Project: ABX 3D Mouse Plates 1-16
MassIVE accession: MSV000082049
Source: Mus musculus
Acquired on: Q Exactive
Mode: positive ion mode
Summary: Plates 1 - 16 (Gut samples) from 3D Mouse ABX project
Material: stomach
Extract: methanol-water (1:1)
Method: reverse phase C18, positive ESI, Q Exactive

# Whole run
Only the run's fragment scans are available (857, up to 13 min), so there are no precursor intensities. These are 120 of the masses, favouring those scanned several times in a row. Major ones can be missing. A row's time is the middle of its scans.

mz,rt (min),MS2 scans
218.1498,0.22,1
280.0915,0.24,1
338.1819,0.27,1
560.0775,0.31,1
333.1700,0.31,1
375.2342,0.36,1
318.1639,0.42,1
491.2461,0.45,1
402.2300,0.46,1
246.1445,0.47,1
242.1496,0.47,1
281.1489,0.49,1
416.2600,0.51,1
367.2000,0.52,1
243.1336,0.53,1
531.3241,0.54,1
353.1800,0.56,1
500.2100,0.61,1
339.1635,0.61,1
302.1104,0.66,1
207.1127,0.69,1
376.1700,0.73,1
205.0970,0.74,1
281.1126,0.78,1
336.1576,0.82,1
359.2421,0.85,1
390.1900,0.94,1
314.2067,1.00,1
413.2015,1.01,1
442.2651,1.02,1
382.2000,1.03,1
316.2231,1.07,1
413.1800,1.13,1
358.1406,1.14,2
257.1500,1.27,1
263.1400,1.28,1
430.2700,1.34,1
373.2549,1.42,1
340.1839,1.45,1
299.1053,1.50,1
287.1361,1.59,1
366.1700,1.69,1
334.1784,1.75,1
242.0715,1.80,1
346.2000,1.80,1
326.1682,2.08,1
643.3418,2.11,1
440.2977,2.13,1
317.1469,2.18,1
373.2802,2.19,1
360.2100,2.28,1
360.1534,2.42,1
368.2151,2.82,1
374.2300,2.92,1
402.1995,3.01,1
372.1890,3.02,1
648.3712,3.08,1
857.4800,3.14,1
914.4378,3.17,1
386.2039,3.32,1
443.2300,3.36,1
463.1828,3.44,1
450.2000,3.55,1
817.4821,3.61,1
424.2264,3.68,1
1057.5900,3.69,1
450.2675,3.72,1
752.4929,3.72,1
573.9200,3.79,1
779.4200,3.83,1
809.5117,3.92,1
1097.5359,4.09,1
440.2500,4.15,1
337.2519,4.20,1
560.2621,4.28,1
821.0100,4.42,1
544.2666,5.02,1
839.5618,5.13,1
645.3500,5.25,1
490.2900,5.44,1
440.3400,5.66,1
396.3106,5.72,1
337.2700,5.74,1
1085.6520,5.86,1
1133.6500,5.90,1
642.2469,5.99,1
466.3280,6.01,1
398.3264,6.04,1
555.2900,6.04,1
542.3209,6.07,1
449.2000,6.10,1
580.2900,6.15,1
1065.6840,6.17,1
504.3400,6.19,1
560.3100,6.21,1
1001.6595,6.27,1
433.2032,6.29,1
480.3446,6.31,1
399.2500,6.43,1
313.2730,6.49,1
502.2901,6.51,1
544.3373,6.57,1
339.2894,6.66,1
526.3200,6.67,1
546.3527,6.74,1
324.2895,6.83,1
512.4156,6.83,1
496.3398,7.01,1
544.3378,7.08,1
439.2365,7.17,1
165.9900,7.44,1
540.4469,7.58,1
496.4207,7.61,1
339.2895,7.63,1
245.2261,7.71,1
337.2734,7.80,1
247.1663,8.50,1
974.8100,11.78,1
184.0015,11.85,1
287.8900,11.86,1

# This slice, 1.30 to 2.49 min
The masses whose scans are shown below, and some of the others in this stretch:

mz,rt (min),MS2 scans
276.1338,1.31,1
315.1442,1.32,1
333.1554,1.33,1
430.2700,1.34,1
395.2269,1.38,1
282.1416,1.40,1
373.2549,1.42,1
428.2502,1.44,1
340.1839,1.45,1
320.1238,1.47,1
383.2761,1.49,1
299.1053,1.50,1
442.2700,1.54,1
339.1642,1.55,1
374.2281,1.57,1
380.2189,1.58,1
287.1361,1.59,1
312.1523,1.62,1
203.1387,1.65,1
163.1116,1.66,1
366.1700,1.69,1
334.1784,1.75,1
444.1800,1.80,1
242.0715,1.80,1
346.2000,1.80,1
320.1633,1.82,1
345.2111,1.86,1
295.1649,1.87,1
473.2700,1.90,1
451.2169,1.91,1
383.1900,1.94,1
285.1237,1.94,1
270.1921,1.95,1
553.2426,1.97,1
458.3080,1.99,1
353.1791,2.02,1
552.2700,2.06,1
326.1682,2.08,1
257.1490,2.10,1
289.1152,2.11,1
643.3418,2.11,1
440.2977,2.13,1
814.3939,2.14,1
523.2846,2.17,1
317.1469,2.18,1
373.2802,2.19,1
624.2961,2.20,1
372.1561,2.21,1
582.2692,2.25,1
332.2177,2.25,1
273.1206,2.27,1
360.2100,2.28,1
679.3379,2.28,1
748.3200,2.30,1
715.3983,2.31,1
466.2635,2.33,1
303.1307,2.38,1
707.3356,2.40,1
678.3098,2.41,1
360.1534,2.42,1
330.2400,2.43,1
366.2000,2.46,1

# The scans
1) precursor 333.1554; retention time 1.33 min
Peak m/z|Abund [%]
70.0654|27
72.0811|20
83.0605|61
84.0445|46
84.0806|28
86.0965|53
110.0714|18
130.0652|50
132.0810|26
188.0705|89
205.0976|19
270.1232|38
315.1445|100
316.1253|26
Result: [M+H]+ of C16H20N4O4; a weak lead is Glutaminyl-tryptophan, NC(=O)CCC(N)C(=O)NC(Cc1c[nH]c2ccccc12)C(=O)O or something close to it.
Peaks:
  70.0654 C4H8N+
  72.0811 C4H10N+
  83.0605 C4H7N2+
  84.0445 C4H6NO+
  84.0806 C5H10N+
  86.0965 C5H12N+
  110.0714 C5H8N3+
  130.0652 C9H8N+
  132.0810 C9H10N+
  188.0705 C11H10NO2+
  205.0976 C11H13N2O2+
  270.1232 C15H16N3O2+
  315.1445 C16H19N4O3+

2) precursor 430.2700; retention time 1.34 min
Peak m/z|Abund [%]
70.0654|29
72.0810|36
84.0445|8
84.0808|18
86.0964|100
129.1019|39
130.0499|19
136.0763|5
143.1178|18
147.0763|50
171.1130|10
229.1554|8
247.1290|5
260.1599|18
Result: Formula candidates: C24H36N3O4+ 0.60. If right, neutral C24H35N3O4, [M+H]+. Under C24H36N3O4+: assigned product ions: 260.1599 C11H22N3O4+, 229.1554 C11H21N2O3+, 171.1130 C8H15N2O2+, 147.0763 C5H11N2O3+, 143.1178 C7H15N2O+, 136.0763 C8H10NO+, 130.0499 C5H8NO3+, 86.0964 C5H12N+, 84.0808 C5H10N+, 84.0445 C4H6NO+, 72.0810 C4H10N+, 70.0654 C4H8N+.

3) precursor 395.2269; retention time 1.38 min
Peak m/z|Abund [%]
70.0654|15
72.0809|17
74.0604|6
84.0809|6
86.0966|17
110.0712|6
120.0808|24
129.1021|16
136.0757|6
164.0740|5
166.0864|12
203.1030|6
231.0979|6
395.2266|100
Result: By mass alone: 136.0757 C8H10NO+, 110.0712 C5H8N3+, 86.0966 C5H12N+, 84.0809 C5H10N+, 74.0604 C3H8NO+, 72.0809 C4H10N+, 70.0654 C4H8N+. Possible markers: 136.0757 (tyrosine immonium), 110.0712 (histidine immonium), 86.0966 (leucine or isoleucine immonium).

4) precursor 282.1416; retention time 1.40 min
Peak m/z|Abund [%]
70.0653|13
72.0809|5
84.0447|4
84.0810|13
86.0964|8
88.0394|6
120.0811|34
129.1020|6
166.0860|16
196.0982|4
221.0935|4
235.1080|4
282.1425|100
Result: By mass alone: 88.0394 C3H6NO2+, 86.0964 C5H12N+, 84.0810 C5H10N+, 84.0447 C4H6NO+, 72.0809 C4H10N+, 70.0653 C4H8N+. Possible markers: 86.0964 (leucine or isoleucine immonium), 84.0810 (lysine or pipecolate immonium), 70.0653 (proline immonium).

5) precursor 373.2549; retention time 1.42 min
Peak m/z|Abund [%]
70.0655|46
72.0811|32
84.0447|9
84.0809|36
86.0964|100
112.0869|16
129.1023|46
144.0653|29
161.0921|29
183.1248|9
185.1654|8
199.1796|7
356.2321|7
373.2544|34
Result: Formula candidates: C16H33N6O4+ 0.59. If right, neutral C16H32N6O4, [M+H]+. Under C16H33N6O4+: fragment formulas: 199.1796 C11H23N2O+, 185.1654 C10H21N2O+, 183.1248 C8H15N4O+, 161.0921 C6H13N2O3+, 144.0653 C6H10NO3+, 112.0869 C5H10N3+, 86.0964 C5H12N+, 84.0809 C5H10N+, 84.0447 C4H6NO+, 72.0811 C4H10N+, 70.0655 C4H8N+.

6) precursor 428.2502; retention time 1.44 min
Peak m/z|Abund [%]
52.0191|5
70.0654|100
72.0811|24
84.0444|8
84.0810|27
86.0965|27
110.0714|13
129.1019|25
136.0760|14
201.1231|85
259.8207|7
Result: Tentative composition C19H34N5O6+. This ion alone may not settle the call.
Peaks:
  52.0191 C3H2N+
  70.0654 C4H8N+
  72.0811 C4H10N+
  84.0444 C4H6NO+
  84.0810 C5H10N+
  86.0965 C5H12N+
  110.0714 C5H8N3+
  136.0760 C8H10NO+
  201.1231 C9H17N2O3+

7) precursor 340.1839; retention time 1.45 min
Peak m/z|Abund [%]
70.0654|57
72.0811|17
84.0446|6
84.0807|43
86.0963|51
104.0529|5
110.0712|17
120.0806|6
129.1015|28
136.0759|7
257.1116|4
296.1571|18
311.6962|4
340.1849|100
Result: Tentative composition C14H27N3NaO5+. This ion alone may not settle the call.
Peaks:
  70.0654 C4H8N+
  72.0811 C4H10N+
  84.0446 C4H6NO+
  84.0807 C5H10N+
  86.0963 C5H12N+
  110.0712 C5H8N3+
  136.0759 C8H10NO+
  257.1116 C9H18N2NaO5+
  296.1571 C12H23N3NaO4+
  340.1849 C14H27N3NaO5+ precursor

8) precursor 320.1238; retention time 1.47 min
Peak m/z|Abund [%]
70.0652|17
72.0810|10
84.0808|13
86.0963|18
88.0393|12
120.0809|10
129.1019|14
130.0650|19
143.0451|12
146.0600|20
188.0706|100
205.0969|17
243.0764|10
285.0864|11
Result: Likely aspartyltryptophan, NC(CC(=O)O)C(=O)NC(Cc1c[nH]c2ccccc12)C(=O)O or a close isomer (C15H17N3O5, [M+H]+).
Peaks:
  70.0652 C4H8N+
  72.0810 C4H10N+
  84.0808 C5H10N+
  86.0963 C5H12N+
  88.0393 C3H6NO2+
  130.0650 C9H8N+
  143.0451 C5H7N2O3+
  146.0600 C9H8NO+
  188.0706 C11H10NO2+
  205.0969 C11H13N2O2+
  243.0764 C13H11N2O3+
  285.0864 C15H13N2O4+

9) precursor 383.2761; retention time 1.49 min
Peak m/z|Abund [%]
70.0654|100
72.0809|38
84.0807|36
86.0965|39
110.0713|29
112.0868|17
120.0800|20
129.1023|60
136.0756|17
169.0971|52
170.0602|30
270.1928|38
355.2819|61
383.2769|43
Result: [M+H-H2O]+ of C18H36N6O4; a weak lead is leucylisoleucylarginine, CCC(C)C(NC(=O)C(N)CC(C)C)C(=O)NC(CCCN=C(N)N)C(=O)O or something close to it. This ion alone may not settle the call.
Peaks:
  70.0654 C4H8N+
  72.0809 C4H10N+
  84.0807 C5H10N+
  86.0965 C5H12N+
  110.0713 C5H8N3+
  112.0868 C5H10N3+
  136.0756 C8H10NO+
  169.0971 C8H13N2O2+
  170.0602 C11H8NO+
  270.1928 C12H24N5O2+
  355.2819 C17H35N6O2+
  383.2769 C18H35N6O3+ precursor

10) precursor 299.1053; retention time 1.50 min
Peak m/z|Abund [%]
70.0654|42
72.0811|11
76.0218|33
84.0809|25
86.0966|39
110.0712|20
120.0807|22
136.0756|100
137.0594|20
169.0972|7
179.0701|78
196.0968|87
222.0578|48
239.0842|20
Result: C13H19N2O4S+; most likely C13H18N2O4S as [M+H]+. No structure assigned.
Chance of each structure for C13H18N2O4S [M+H]+:
  COC(=O)C(Cc1ccc(O)cc1)NC(=O)C(N)CS (in silico), p=0.21
  other, p=0.79
Peaks:
  70.0654 C4H8N+
  72.0811 C4H10N+
  76.0218 C2H6NS+
  84.0809 C5H10N+
  86.0966 C5H12N+
  136.0756 C8H10NO+
  137.0594 C8H9O2+
  169.0972 C8H13N2O2+
  179.0701 C10H11O3+
  196.0968 C10H14NO3+
  222.0578 C11H12NO2S+
  239.0842 C11H15N2O2S+

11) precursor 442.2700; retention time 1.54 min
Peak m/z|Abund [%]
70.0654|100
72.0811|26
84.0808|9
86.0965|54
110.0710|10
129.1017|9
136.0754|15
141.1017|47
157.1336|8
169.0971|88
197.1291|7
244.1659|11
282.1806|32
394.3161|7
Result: Formula candidates: C25H36N3O4+ 0.75. If right, neutral C25H35N3O4, [M+H]+. Under C25H36N3O4+: assigned ions: 282.1806 C14H24N3O3+, 244.1659 C11H22N3O3+, 197.1291 C10H17N2O2+, 169.0971 C8H13N2O2+, 157.1336 C8H17N2O+, 141.1017 C7H13N2O+, 136.0754 C8H10NO+, 110.0710 C5H8N3+, 86.0965 C5H12N+, 84.0808 C5H10N+, 72.0811 C4H10N+, 70.0654 C4H8N+.

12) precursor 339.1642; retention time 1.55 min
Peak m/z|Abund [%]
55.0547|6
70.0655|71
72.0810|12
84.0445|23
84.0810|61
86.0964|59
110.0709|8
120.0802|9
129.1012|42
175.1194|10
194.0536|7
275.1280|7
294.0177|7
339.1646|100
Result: Tentative composition C13H24N4NaO5+.
Peaks:
  55.0547 C4H7+
  70.0655 C4H8N+
  72.0810 C4H10N+
  84.0445 C4H6NO+
  84.0810 C5H10N+
  86.0964 C5H12N+
  110.0709 C5H8N3+
  175.1194 C6H15N4O2+
  194.0536 C6H9N3NaO3+
  339.1646 C13H24N4NaO5+ precursor

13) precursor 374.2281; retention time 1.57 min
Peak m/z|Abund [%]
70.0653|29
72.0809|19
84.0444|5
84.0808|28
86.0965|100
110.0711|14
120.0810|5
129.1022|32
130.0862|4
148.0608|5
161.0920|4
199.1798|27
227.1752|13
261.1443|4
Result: [M+H]+ of C17H31N3O6; a weak lead is Ile-Ile-Glu, CCC(C)C(N)C(=O)NC(C(=O)NC(CCC(=O)O)C(=O)O)C(C)CC or something close to it.
Chance of each structure for C17H31N3O6 [M+H]+:
  Ile-Ile-Glu, CCC(C)C(N)C(=O)NC(C(=O)NC(CCC(=O)O)C(=O)O)C(C)CC, p=0.16
  Leu-Leu-Glu, CC(C)CC(N)C(=O)NC(CC(C)C)C(=O)NC(CCC(=O)O)C(=O)O, p=0.10
  Ile-Leu-Glu, CCC(C)C(N)C(=O)NC(CC(C)C)C(=O)NC(CCC(=O)O)C(=O)O, p=0.07
  Leu-Ile-Glu, CCC(C)C(NC(=O)C(N)CC(C)C)C(=O)NC(CCC(=O)O)C(=O)O, p=0.05
  other, p=0.62
Peaks:
  70.0653 C4H8N+
  72.0809 C4H10N+
  84.0444 C4H6NO+
  84.0808 C5H10N+
  86.0965 C5H12N+
  110.0711 C5H8N3+
  148.0608 C5H10NO4+
  161.0920 C6H13N2O3+
  199.1798 C11H23N2O+
  227.1752 C12H23N2O2+
  261.1443 C11H21N2O5+

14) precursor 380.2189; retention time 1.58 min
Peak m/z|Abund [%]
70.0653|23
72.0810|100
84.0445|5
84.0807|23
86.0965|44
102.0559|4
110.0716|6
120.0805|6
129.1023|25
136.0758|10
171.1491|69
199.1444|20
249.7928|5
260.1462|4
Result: [M+H]+ of C19H29N3O5; a weak lead is Val-Val-Tyr, CC(C)C(N)C(=O)NC(C(=O)NC(Cc1ccc(O)cc1)C(=O)O)C(C)C or something close to it.
Peaks:
  70.0653 C4H8N+
  72.0810 C4H10N+
  84.0445 C4H6NO+
  84.0807 C5H10N+
  86.0965 C5H12N+
  102.0559 C4H8NO2+
  110.0716 C5H8N3+
  136.0758 C8H10NO+
  171.1491 C9H19N2O+
  199.1444 C10H19N2O2+

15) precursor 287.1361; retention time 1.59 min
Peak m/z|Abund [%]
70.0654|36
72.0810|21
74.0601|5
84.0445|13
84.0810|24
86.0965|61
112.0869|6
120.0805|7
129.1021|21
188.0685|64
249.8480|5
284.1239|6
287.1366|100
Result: C14H20N2NaO3+; most likely C14H20N2O3 as [M+Na]+. No structure assigned.
Chance of each structure for C14H20N2O3 [M+Na]+:
  Valylphenylalanine, CC(C)C(N)C(=O)NC(Cc1ccccc1)C(=O)O, p=0.17
  Phenylalanylvaline, CC(C)C(NC(=O)C(N)Cc1ccccc1)C(=O)O, p=0.09
  other, p=0.74
Peaks:
  70.0654 C4H8N+
  72.0810 C4H10N+
  74.0601 C3H8NO+
  84.0445 C4H6NO+
  84.0810 C5H10N+
  86.0965 C5H12N+
  188.0685 C9H11NNaO2+
  287.1366 C14H20N2NaO3+ precursor

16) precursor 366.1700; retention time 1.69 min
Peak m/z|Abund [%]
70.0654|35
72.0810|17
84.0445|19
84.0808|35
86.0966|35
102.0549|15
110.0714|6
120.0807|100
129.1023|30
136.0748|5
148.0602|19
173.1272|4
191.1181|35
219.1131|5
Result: By mass alone: 110.0714 C5H8N3+, 102.0549 C4H8NO2+, 86.0966 C5H12N+, 84.0808 C5H10N+, 84.0445 C4H6NO+, 72.0810 C4H10N+, 70.0654 C4H8N+. Possible markers: 86.0966 (leucine or isoleucine immonium), 84.0808 (lysine or pipecolate immonium), 84.0445 (glutamate or glutamine fragment).

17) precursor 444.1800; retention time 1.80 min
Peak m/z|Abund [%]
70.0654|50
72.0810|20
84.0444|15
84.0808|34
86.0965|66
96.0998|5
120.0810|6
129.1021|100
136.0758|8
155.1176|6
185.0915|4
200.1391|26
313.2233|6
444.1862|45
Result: Formula candidates: C19H30N3O7S+ 0.41. By mass alone: 136.0758 C8H10NO+, 86.0965 C5H12N+, 84.0808 C5H10N+, 84.0444 C4H6NO+, 72.0810 C4H10N+, 70.0654 C4H8N+. Possible markers: 86.0965 (leucine or isoleucine immonium), 84.0808 (lysine or pipecolate immonium), 84.0444 (glutamate or glutamine fragment).

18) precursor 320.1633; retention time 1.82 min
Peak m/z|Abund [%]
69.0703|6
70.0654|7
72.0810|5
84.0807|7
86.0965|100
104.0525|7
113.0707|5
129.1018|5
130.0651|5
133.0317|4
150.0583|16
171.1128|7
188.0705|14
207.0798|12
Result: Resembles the [M+H]+ spectrum of Leu-met (CSCCC(NC(=O)C(N)CC(C)C)C(=O)O, m/z 263.1424); the precursor differs by +C2H3NO. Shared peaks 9, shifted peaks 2. Likely C13H25N3O4S, observed as [M+H]+. The scaffold is a hypothesis.
Peaks:
  69.0703 C5H9+
  70.0654 C4H8N+
  72.0810 C4H10N+
  84.0807 C5H10N+
  86.0965 C5H12N+
  104.0525 C4H10NS+
  113.0707 C5H9N2O+
  130.0651 C9H8N+
  133.0317 C5H9O2S+
  150.0583 C5H12NO2S+
  207.0798 C7H15N2O3S+

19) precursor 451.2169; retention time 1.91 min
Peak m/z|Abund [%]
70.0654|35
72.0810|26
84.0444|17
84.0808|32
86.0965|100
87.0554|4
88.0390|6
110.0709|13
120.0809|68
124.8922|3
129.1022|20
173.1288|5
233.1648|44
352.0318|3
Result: Tentative composition C21H31N4O7+.
Peaks:
  70.0654 C4H8N+
  72.0810 C4H10N+
  84.0444 C4H6NO+
  84.0808 C5H10N+
  86.0965 C5H12N+
  88.0390 C3H6NO2+
  110.0709 C5H8N3+
  173.1288 C8H17N2O2+
  233.1648 C14H21N2O+

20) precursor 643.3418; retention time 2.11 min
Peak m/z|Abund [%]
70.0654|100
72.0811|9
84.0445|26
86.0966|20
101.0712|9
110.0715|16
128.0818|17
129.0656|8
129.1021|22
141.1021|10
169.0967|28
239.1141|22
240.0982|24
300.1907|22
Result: C27H47N8O10+; most likely C27H46N8O10 as [M+H]+. No structure assigned. Likely class: Polypeptides.
Peaks:
  70.0654 C4H8N+
  72.0811 C4H10N+
  84.0445 C4H6NO+
  86.0966 C5H12N+
  101.0712 C4H9N2O+
  110.0715 C5H8N3+
  128.0818 C5H10N3O+
  129.0656 C5H9N2O2+
  141.1021 C7H13N2O+
  169.0967 C8H13N2O2+
  239.1141 C10H15N4O3+

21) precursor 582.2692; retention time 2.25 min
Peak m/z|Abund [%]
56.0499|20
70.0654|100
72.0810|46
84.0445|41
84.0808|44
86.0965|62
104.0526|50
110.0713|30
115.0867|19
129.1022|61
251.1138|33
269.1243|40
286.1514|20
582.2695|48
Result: C25H40N7O7S+; most likely C25H39N7O7S as [M+H]+. No structure assigned. Likely class: Polypeptides.
Chance of each structure for C25H39N7O7S [M+H]+:
  CSCCC(NC(=O)C(CCCNC(=N)N)NC(=O)C(N)CCC(=O)O)C(=O)NC(Cc1ccccc1)C(=O)O (in silico), p=0.23
  other, p=0.77
Peaks:
  56.0499 C3H6N+
  70.0654 C4H8N+
  72.0810 C4H10N+
  84.0445 C4H6NO+
  84.0808 C5H10N+
  86.0965 C5H12N+
  104.0526 C4H10NS+
  110.0713 C5H8N3+
  115.0867 C5H11N2O+
  251.1138 C11H15N4O3+
  269.1243 C11H17N4O4+
  286.1514 C11H20N5O4+
  582.2695 C25H40N7O7S+ precursor

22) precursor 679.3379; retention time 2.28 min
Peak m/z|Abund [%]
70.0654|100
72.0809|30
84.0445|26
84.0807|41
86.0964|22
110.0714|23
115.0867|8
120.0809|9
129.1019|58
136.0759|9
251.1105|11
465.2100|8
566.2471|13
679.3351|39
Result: C28H48N8NaO10+; most likely C28H48N8O10 as [M+Na]+. No structure assigned. This ion alone may not settle the call.
Peaks:
  70.0654 C4H8N+
  72.0809 C4H10N+
  84.0445 C4H6NO+
  84.0807 C5H10N+
  86.0964 C5H12N+
  110.0714 C5H8N3+
  115.0867 C5H11N2O+
  136.0759 C8H10NO+
  566.2471 C25H36N5O10+
  679.3351 C28H48N8NaO10+ precursor

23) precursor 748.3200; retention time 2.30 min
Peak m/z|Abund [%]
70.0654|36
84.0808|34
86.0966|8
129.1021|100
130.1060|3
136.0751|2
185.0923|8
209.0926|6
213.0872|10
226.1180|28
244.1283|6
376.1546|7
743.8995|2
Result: By mass alone: 86.0966 C5H12N+, 84.0808 C5H10N+, 70.0654 C4H8N+. Possible markers: 84.0808 (lysine or pipecolate immonium), 70.0654 (proline immonium).

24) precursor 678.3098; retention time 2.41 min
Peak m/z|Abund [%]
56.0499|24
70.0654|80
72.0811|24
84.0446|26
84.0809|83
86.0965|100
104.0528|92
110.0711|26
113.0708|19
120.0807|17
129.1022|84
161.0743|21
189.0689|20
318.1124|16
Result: Tentative composition C30H44N7O11+. This ion alone may not settle the call.
Peaks:
  56.0499 C3H6N+
  70.0654 C4H8N+
  72.0811 C4H10N+
  84.0446 C4H6NO+
  84.0809 C5H10N+
  86.0965 C5H12N+
  110.0711 C5H8N3+
  113.0708 C5H9N2O+
  189.0689 C15H9+
  318.1124 C20H16NO3+

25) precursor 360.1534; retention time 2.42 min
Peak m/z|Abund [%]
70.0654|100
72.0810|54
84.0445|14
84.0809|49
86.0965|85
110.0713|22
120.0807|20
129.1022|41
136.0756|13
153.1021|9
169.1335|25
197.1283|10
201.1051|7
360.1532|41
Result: Formula candidates: C16H21F3N3O3+ 0.85. If right, neutral C16H20F3N3O3, [M+H]+. Under C16H21F3N3O3+: peaks explained: 201.1051 C6H15F2N2O3+, 197.1283 C10H17N2O2+, 169.1335 C9H17N2O+, 153.1021 C8H13N2O+, 136.0756 C8H10NO+, 110.0713 C5H8N3+, 86.0965 C5H12N+, 84.0809 C5H10N+, 84.0445 C4H6NO+, 72.0810 C4H10N+, 70.0654 C4H8N+.

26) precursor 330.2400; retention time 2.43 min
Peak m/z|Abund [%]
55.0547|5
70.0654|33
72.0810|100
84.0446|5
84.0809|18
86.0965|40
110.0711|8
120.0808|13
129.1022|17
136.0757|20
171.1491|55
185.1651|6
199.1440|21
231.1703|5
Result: C16H32N3O4+; most likely C16H31N3O4 as [M+H]+. No structure assigned.
Chance of each structure for C16H31N3O4 [M+H]+:
  Val-Val-Ile, CCC(C)C(NC(=O)C(NC(=O)C(N)C(C)C)C(C)C)C(=O)O, p=0.11
  other, p=0.89
Peaks:
  55.0547 C4H7+
  70.0654 C4H8N+
  72.0810 C4H10N+
  84.0446 C4H6NO+
  84.0809 C5H10N+
  86.0965 C5H12N+
  110.0711 C5H8N3+
  136.0757 C8H10NO+
  171.1491 C9H19N2O+
  185.1651 C10H21N2O+
  199.1440 C10H19N2O2+
  231.1703 C11H23N2O3+

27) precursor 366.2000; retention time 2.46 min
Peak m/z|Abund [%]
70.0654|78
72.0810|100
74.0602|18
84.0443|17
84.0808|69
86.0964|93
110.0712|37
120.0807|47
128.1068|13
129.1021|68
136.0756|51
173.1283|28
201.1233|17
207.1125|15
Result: [M+H]+ of C18H27N3O5; a weak lead is Ser-Ile-Phe, CCC(C)C(NC(=O)C(N)CO)C(=O)NC(Cc1ccccc1)C(=O)O or something close to it.
Peaks:
  70.0654 C4H8N+
  72.0810 C4H10N+
  74.0602 C3H8NO+
  84.0443 C4H6NO+
  84.0808 C5H10N+
  86.0964 C5H12N+
  110.0712 C5H8N3+
  128.1068 C7H14NO+
  136.0756 C8H10NO+
  173.1283 C8H17N2O2+
  201.1233 C9H17N2O3+
  207.1125 C11H15N2O2+

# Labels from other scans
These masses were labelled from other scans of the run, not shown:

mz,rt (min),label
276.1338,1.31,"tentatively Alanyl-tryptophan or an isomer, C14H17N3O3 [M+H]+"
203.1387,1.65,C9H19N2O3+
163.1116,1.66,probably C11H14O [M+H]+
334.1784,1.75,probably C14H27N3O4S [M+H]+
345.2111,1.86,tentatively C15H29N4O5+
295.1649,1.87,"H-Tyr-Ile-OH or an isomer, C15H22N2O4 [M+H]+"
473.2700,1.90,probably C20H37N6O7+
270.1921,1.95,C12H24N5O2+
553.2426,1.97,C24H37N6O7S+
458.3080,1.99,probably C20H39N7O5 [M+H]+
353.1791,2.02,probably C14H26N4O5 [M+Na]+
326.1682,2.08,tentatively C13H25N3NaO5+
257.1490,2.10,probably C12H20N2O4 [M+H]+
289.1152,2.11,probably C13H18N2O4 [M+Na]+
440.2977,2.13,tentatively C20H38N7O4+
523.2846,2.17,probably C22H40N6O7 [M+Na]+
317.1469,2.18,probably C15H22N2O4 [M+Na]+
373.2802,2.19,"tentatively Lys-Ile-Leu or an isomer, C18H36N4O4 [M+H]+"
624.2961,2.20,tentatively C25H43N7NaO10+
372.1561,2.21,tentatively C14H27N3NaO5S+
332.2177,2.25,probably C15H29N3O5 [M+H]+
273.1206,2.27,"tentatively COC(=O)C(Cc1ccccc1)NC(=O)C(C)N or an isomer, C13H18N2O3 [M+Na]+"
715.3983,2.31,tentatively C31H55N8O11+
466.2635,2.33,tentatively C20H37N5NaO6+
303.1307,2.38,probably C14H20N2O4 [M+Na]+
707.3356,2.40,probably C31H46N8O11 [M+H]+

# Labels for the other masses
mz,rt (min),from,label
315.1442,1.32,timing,probably [M+H-H2O]+ of the molecule that gives 333.1554 (tentatively Glutaminyl-tryptophan or an isomer)
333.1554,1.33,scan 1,"tentatively Glutaminyl-tryptophan or an isomer, C16H20N4O4 [M+H]+"
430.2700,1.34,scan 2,unknown
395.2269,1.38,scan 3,unknown
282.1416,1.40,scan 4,unknown
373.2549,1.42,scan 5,unknown
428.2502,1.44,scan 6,tentatively C19H34N5O6+
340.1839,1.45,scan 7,tentatively C14H27N3NaO5+
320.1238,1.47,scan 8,"likely aspartyltryptophan or an isomer, C15H17N3O5 [M+H]+"
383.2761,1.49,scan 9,"tentatively leucylisoleucylarginine or an isomer, C18H36N6O4 [M+H-H2O]+"
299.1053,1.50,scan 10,probably C13H18N2O4S [M+H]+
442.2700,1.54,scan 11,unknown
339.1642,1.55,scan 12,tentatively C13H24N4NaO5+
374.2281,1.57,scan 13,"tentatively Ile-Ile-Glu or an isomer, C17H31N3O6 [M+H]+"
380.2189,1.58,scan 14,"tentatively Val-Val-Tyr or an isomer, C19H29N3O5 [M+H]+"
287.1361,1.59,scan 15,probably C14H20N2O3 [M+Na]+
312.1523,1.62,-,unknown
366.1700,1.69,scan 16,unknown
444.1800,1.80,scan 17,unknown
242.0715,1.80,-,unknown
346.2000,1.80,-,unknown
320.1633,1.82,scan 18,probably C13H25N3O4S [M+H]+
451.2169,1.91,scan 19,tentatively C21H31N4O7+
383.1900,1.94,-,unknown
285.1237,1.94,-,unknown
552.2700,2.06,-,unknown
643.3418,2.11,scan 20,probably C27H46N8O10 [M+H]+
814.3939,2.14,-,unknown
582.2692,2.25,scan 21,probably C25H39N7O7S [M+H]+
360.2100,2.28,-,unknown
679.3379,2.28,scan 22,probably C28H48N8O10 [M+Na]+
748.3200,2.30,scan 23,unknown
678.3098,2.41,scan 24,tentatively C30H44N7O11+
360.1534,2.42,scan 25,unknown
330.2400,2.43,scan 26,probably C16H31N3O4 [M+H]+
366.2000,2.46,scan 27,"tentatively Ser-Ile-Phe or an isomer, C18H27N3O5 [M+H]+"

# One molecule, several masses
- At 1.33 min, 2 masses probably come from one molecule, tentatively Glutaminyl-tryptophan or an isomer (C16H20N4O4): 333.1554 [M+H]+ and 315.1442 [M+H-H2O]+.